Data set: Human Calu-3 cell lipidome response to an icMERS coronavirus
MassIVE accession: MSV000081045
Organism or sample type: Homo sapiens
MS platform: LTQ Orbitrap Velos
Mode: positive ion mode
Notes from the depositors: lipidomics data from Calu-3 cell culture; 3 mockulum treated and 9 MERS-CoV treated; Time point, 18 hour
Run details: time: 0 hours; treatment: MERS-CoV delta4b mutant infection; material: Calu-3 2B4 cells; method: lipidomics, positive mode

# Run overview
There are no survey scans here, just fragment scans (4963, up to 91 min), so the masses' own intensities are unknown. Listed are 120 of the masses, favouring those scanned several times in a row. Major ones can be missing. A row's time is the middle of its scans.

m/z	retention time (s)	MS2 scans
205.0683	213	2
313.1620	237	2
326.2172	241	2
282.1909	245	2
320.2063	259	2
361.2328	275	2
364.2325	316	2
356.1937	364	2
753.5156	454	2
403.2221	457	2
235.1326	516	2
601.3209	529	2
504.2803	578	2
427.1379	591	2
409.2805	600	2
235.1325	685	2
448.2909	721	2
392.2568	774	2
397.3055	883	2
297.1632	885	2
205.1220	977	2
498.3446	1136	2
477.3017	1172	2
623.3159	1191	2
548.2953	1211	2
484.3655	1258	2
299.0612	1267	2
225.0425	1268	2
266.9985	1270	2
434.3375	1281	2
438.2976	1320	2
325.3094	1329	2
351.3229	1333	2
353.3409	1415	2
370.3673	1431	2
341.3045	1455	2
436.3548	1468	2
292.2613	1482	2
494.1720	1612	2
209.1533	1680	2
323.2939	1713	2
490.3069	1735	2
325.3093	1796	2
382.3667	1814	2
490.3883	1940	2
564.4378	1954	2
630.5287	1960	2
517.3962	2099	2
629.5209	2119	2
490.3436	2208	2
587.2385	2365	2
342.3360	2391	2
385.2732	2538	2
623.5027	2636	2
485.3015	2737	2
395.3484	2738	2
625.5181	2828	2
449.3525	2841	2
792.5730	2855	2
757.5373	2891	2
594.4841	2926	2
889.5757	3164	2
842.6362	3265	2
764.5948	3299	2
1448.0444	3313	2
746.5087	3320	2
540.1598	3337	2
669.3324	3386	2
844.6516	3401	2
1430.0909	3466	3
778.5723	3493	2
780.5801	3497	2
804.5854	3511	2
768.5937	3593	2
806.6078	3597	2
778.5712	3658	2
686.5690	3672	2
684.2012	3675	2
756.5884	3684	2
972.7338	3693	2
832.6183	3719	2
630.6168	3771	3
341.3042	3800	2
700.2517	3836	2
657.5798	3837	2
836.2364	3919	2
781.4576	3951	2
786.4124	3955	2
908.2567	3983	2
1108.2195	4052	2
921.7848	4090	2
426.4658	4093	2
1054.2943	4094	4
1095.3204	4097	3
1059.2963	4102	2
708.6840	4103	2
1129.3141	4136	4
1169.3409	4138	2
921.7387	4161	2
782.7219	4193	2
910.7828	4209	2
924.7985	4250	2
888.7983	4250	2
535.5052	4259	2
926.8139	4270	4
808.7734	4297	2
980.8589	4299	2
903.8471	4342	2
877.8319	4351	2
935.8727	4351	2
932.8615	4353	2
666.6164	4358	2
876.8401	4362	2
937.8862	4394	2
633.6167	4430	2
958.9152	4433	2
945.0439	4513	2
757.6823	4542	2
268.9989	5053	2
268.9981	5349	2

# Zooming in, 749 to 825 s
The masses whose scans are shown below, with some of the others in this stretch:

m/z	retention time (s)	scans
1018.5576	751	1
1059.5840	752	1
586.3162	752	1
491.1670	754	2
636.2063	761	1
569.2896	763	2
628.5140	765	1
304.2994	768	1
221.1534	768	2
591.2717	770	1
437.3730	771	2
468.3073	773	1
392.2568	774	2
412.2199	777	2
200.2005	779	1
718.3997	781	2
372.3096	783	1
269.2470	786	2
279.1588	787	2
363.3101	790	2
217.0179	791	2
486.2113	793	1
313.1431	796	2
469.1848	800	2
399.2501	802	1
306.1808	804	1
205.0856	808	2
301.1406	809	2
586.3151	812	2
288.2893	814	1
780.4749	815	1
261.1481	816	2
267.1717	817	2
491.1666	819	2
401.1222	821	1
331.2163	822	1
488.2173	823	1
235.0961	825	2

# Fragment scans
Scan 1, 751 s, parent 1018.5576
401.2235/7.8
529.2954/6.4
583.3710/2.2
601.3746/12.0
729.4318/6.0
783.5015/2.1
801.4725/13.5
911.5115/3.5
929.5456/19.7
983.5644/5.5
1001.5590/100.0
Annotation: Best ion formula, uncertain: C50H84NO20+. This scan alone may not settle the call. Confidence 0.87.
Assigned peaks: 601.3746 = C35H53O8+ | 929.5456 = C48H81O17+ (loss of C2H3NO3) | 1001.5590 = C50H83NO19+•

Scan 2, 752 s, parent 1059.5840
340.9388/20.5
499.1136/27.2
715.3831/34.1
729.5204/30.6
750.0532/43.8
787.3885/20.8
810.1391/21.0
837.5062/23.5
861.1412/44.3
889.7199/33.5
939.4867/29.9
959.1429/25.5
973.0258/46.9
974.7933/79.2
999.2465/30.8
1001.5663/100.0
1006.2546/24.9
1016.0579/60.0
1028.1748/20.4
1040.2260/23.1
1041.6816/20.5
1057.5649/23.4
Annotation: Best ion formula, uncertain: C52H87N2O20+. This ion alone may not settle the call. Much of the strong signal is not assigned to this ion.

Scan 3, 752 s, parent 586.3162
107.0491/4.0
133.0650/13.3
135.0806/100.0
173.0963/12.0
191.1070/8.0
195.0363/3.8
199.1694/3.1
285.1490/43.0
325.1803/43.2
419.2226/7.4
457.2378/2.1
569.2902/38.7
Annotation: [M+NH4]+ of C36H40O6; a weak lead is CC(C)(c1ccc(O)cc1)c1ccc(OCC(O)COc2ccc(C(C)(C)c3ccc(OCC4CO4)cc3)cc2)cc1 or something close to it. Confidence 0.50.
Structure candidates for C36H40O6 [M+NH4]+, most likely first: CC(C)(c1ccc(O)cc1)c1ccc(OCC(O)COc2ccc(C(C)(C)c3ccc(OCC4CO4)cc3)cc2)cc1: 39% | CC1(C)c2ccc(cc2)OCC(O)COc2ccc(cc2)C(C)(C)c2ccc(cc2)OCC(O)COc2ccc1cc2: 32% | none of these: 29%
Assigned peaks: 107.0491 = C7H7O+ | 133.0650 = C9H9O+ | 135.0806 = C9H11O+ | 173.0963 = C12H13O+ | 191.1070 = C12H15O2+ | 285.1490 = C18H21O3+ | 325.1803 = C21H25O3+ | 419.2226 = C27H31O4+ | 569.2902 = C36H41O6+ (loss of NH3)

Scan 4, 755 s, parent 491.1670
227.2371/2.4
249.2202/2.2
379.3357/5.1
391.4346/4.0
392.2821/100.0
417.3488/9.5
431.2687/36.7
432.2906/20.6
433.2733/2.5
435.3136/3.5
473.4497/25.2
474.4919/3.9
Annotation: Best ion formula, uncertain: C26H28NaO8+. This ion alone may not settle the call. Much of the strong signal is not assigned to this ion.

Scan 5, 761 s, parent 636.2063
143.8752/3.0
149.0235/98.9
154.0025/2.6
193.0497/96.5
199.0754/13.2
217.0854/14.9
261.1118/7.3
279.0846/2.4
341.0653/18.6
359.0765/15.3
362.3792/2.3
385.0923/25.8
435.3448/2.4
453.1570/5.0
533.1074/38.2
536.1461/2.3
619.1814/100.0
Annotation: Ion C33H34NO12+, likely [M+NH4]+ of C33H30O12; structure open. Confidence 0.87.
Assigned peaks: 149.0235 = C8H5O3+ | 193.0497 = C10H9O4+ | 199.0754 = C13H11O2+ | 217.0854 = C13H13O3+ | 261.1118 = C15H17O4+ | 341.0653 = C18H13O7+ | 359.0765 = C18H15O8+ | 385.0923 = C20H17O8+ | 533.1074 = C28H21O11+ | 619.1814 = C33H31O12+ (loss of NH3)

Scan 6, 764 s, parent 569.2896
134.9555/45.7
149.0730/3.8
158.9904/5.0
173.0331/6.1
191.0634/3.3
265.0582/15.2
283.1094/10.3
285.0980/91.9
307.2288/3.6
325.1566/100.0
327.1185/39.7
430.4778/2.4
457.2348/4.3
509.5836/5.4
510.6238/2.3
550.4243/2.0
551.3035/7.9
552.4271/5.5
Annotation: Best ion formula, uncertain: C36H41O6+. This scan alone may not settle the call. Much of the strong signal is not assigned to this ion.

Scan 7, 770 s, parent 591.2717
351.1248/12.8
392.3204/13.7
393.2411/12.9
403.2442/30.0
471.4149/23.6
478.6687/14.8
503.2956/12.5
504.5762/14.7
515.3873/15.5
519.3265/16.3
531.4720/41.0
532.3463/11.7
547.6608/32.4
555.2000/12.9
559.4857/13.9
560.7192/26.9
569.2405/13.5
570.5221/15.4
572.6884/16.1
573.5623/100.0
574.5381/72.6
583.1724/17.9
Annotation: Best ion formula, uncertain: C36H40NaO6+. This ion alone may not settle the call.

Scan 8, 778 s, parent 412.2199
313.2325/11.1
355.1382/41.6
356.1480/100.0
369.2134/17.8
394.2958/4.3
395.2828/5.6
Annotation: Best ion formula, uncertain: C21H31N3NaO4+. This ion alone may not settle the call. Much of the strong signal is not assigned to this ion.

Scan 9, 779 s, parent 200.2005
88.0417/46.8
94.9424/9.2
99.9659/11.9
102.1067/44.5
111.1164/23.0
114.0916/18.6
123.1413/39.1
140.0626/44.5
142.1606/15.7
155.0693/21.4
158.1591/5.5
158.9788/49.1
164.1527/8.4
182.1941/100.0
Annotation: Best ion formula, uncertain: C12H26NO+. Much of the strong signal is not assigned to this ion.

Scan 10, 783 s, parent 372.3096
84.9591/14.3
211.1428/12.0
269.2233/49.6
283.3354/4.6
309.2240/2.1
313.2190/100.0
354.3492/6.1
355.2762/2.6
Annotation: The ion is C21H42NO4+. This scan alone may not settle the call. Much of the strong signal is not assigned to this ion.

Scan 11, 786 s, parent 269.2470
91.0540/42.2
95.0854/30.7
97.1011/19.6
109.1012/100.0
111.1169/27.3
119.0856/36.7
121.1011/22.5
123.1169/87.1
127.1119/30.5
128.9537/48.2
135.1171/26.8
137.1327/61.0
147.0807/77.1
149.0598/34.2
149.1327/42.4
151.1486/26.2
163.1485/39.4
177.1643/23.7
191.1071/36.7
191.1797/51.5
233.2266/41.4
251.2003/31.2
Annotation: Ion C17H33O2+, likely [M+H]+ of C17H32O2; structure open. Confidence 0.85.
Assigned peaks: 91.0540 = C7H7+ | 95.0854 = C7H11+ | 97.1011 = C7H13+ | 109.1012 = C8H13+ | 111.1169 = C8H15+ | 119.0856 = C9H11+ | 121.1011 = C9H13+ | 123.1169 = C9H15+ | 127.1119 = C8H15O+ | 135.1171 = C10H15+ | 137.1327 = C10H17+ | 151.1486 = C11H19+ | 191.1797 = C14H23+ | 233.2266 = C17H29+ (loss of 2 H2O)

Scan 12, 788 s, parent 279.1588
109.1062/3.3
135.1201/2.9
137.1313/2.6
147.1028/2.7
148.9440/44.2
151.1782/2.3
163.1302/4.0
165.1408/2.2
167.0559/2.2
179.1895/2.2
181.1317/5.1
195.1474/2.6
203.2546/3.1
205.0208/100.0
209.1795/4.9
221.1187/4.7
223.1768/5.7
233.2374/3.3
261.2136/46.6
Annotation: The ion is C16H23O4+. This scan alone may not settle the call. Much of the strong signal is not assigned to this ion.

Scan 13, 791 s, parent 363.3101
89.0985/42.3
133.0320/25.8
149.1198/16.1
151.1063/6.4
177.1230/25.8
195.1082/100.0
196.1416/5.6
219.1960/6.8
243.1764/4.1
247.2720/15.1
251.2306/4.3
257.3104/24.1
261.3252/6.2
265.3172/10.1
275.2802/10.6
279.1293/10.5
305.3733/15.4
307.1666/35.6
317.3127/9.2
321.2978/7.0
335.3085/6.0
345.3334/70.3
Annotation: The ion is C20H43O5+. This scan alone may not settle the call. Much of the strong signal is not assigned to this ion.

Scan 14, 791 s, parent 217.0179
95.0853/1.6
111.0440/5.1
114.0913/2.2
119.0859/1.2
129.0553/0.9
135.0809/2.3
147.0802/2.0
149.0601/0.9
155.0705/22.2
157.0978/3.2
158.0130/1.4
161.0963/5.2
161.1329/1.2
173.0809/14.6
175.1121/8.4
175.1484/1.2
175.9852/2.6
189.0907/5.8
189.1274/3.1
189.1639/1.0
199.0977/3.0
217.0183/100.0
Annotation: No confident match or formula.

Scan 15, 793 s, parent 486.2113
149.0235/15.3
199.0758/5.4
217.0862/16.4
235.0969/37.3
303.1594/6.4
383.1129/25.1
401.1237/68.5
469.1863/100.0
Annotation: Ion C26H32NO8+, likely [M+NH4]+ of C26H28O8; structure open. Confidence 0.79.
Structure candidates for C26H28O8 [M+NH4]+, most likely first: CC1(C)COC(=O)c2cccc(c2)C(=O)OCC(C)(C)COC(=O)c2cccc(c2)C(=O)OC1: 17% | CC1(C)COC(=O)c2ccc(cc2)C(=O)OCC(C)(C)COC(=O)c2ccc(cc2)C(=O)OC1: 16% | O=C1OCCCCCOC(=O)c2ccc(cc2)C(=O)OCCCCCOC(=O)c2ccc1cc2: 15% | CC1(C)COC(=O)c2ccccc2C(=O)OCC(C)(C)COC(=O)c2ccccc2C(=O)OC1: 4% | none of these: 48%
Assigned peaks: 149.0235 = C8H5O3+ | 199.0758 = C13H11O2+ | 217.0862 = C13H13O3+ | 235.0969 = C13H15O4+ | 303.1594 = C18H23O4+ | 383.1129 = C21H19O7+ | 401.1237 = C21H21O8+ (loss of C5H11N) | 469.1863 = C26H29O8+ (loss of NH3)

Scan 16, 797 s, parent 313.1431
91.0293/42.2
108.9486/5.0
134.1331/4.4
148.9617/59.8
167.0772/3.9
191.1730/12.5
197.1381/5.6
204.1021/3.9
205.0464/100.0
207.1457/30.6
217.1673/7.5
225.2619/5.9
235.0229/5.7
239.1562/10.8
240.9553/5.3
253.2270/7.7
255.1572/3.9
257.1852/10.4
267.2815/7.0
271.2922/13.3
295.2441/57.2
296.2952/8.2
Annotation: Best ion formula, uncertain: C19H21O4+. This scan alone may not settle the call. Much of the strong signal is not assigned to this ion.

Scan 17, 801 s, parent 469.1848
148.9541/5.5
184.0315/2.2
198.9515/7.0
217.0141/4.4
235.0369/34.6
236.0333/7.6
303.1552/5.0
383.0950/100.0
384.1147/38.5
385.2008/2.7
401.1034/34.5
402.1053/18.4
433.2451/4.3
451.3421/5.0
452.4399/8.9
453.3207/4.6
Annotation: Best ion formula, uncertain: C26H29O8+. This scan alone may not settle the call. Much of the strong signal is not assigned to this ion.

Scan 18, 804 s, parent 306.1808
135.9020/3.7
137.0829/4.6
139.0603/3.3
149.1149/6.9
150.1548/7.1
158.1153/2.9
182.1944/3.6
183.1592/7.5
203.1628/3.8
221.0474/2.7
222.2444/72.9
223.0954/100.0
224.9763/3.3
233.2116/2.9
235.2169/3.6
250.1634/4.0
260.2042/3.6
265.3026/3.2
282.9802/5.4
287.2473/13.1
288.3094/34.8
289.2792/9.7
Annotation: Best ion formula, uncertain: C16H24N3O3+. This scan alone may not settle the call. Much of the strong signal is not assigned to this ion.

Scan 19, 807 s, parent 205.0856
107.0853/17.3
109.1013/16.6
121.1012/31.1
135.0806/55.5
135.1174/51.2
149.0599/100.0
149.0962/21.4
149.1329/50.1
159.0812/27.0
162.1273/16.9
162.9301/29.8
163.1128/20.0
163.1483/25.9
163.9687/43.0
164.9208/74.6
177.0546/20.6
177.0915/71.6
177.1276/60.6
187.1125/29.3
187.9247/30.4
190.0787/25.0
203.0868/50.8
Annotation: The ion is C12H13O3+. This scan alone may not settle the call.

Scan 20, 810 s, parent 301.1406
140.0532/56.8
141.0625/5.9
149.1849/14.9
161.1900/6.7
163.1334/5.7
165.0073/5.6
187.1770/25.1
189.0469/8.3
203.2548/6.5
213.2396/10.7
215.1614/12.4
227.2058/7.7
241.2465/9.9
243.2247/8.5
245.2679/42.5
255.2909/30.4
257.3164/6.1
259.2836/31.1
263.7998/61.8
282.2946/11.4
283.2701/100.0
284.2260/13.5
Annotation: Best ion formula, uncertain: C16H22NaO4+. This scan alone may not settle the call. Much of the strong signal is not assigned to this ion.

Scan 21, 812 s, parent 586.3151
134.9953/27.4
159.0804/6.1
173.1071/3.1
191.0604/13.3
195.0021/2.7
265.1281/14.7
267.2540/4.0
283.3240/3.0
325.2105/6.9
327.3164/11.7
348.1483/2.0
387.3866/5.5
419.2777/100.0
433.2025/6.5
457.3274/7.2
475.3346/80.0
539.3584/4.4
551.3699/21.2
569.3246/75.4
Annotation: The ion is C36H44NO6+. This scan alone may not settle the call. Much of the strong signal is not assigned to this ion.

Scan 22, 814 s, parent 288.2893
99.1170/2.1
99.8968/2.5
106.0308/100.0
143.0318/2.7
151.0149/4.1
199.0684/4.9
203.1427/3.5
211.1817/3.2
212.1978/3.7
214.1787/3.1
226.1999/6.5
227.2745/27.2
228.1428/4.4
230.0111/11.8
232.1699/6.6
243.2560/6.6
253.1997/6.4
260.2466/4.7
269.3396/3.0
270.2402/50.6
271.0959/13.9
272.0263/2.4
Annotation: Best ion formula, uncertain: C17H38NO2+. Much of the strong signal is not assigned to this ion.

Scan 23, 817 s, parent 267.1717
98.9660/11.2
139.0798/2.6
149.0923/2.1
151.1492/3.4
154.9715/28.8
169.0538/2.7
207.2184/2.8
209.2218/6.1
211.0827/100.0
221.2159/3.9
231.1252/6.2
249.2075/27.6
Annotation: The ion is C12H28O4P+. This scan alone may not settle the call. Much of the strong signal is not assigned to this ion.

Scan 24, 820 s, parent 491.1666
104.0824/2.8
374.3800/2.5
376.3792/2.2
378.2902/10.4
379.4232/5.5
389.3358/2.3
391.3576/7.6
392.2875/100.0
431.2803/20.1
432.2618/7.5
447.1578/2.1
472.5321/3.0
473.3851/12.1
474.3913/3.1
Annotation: Best ion formula, uncertain: C26H28NaO8+. This ion alone may not settle the call. Much of the strong signal is not assigned to this ion.

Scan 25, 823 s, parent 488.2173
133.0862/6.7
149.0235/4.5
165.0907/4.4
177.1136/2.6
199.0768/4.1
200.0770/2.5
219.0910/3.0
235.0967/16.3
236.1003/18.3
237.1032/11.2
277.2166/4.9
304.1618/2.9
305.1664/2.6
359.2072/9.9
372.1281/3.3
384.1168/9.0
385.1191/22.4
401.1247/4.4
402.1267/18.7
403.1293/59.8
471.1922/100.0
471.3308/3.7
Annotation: Mass differences fit NH3 to 471.1922. Low-mass fragments fit 133.0862 C6H13O3+.

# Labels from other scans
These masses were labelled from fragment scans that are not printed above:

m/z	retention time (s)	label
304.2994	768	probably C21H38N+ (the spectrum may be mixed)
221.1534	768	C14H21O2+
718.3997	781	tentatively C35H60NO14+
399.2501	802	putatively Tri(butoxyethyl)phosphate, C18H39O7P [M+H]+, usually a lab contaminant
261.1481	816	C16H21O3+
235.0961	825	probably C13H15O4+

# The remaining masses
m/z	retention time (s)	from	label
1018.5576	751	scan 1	tentatively C50H84NO20+
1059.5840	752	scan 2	tentatively C52H87N2O20+ (the spectrum may be mixed)
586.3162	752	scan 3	tentatively CC(C)(c1ccc(O)cc1)c1ccc(OCC(O)COc2ccc(C(C)(C)c3ccc(OCC4CO4)cc3)cc2)cc1 or an isomer, C36H40O6 [M+NH4]+, usually a lab contaminant
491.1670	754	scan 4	tentatively C26H28NaO8+ (the spectrum may be mixed)
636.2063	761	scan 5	probably C33H30O12 [M+NH4]+
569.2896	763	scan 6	tentatively C36H41O6+ (the spectrum may be mixed)
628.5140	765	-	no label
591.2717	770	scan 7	tentatively C36H40NaO6+
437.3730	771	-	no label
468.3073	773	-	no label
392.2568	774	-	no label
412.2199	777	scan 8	tentatively C21H31N3NaO4+ (the spectrum may be mixed)
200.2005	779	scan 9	tentatively C12H26NO+ (the spectrum may be mixed)
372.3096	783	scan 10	probably C21H42NO4+ (the spectrum may be mixed)
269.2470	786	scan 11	probably C17H32O2 [M+H]+
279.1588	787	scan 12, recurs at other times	probably C16H23O4+ (the spectrum may be mixed) (perhaps background, or a peak's tail)
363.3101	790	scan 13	probably C20H43O5+ (the spectrum may be mixed)
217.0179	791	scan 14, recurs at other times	no label (perhaps background, or a peak's tail)
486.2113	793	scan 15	probably C26H28O8 [M+NH4]+
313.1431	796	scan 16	tentatively C19H21O4+ (the spectrum may be mixed)
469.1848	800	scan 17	tentatively C26H29O8+ (the spectrum may be mixed)
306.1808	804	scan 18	tentatively C16H24N3O3+ (the spectrum may be mixed)
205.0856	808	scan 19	probably C12H13O3+
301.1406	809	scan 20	tentatively C16H22NaO4+ (the spectrum may be mixed)
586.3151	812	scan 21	probably C36H44NO6+ (the spectrum may be mixed)
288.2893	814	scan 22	tentatively C17H38NO2+ (the spectrum may be mixed)
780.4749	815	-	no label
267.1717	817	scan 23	probably C12H28O4P+ (the spectrum may be mixed)
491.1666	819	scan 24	tentatively C26H28NaO8+ (the spectrum may be mixed)
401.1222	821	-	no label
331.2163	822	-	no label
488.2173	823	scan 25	no label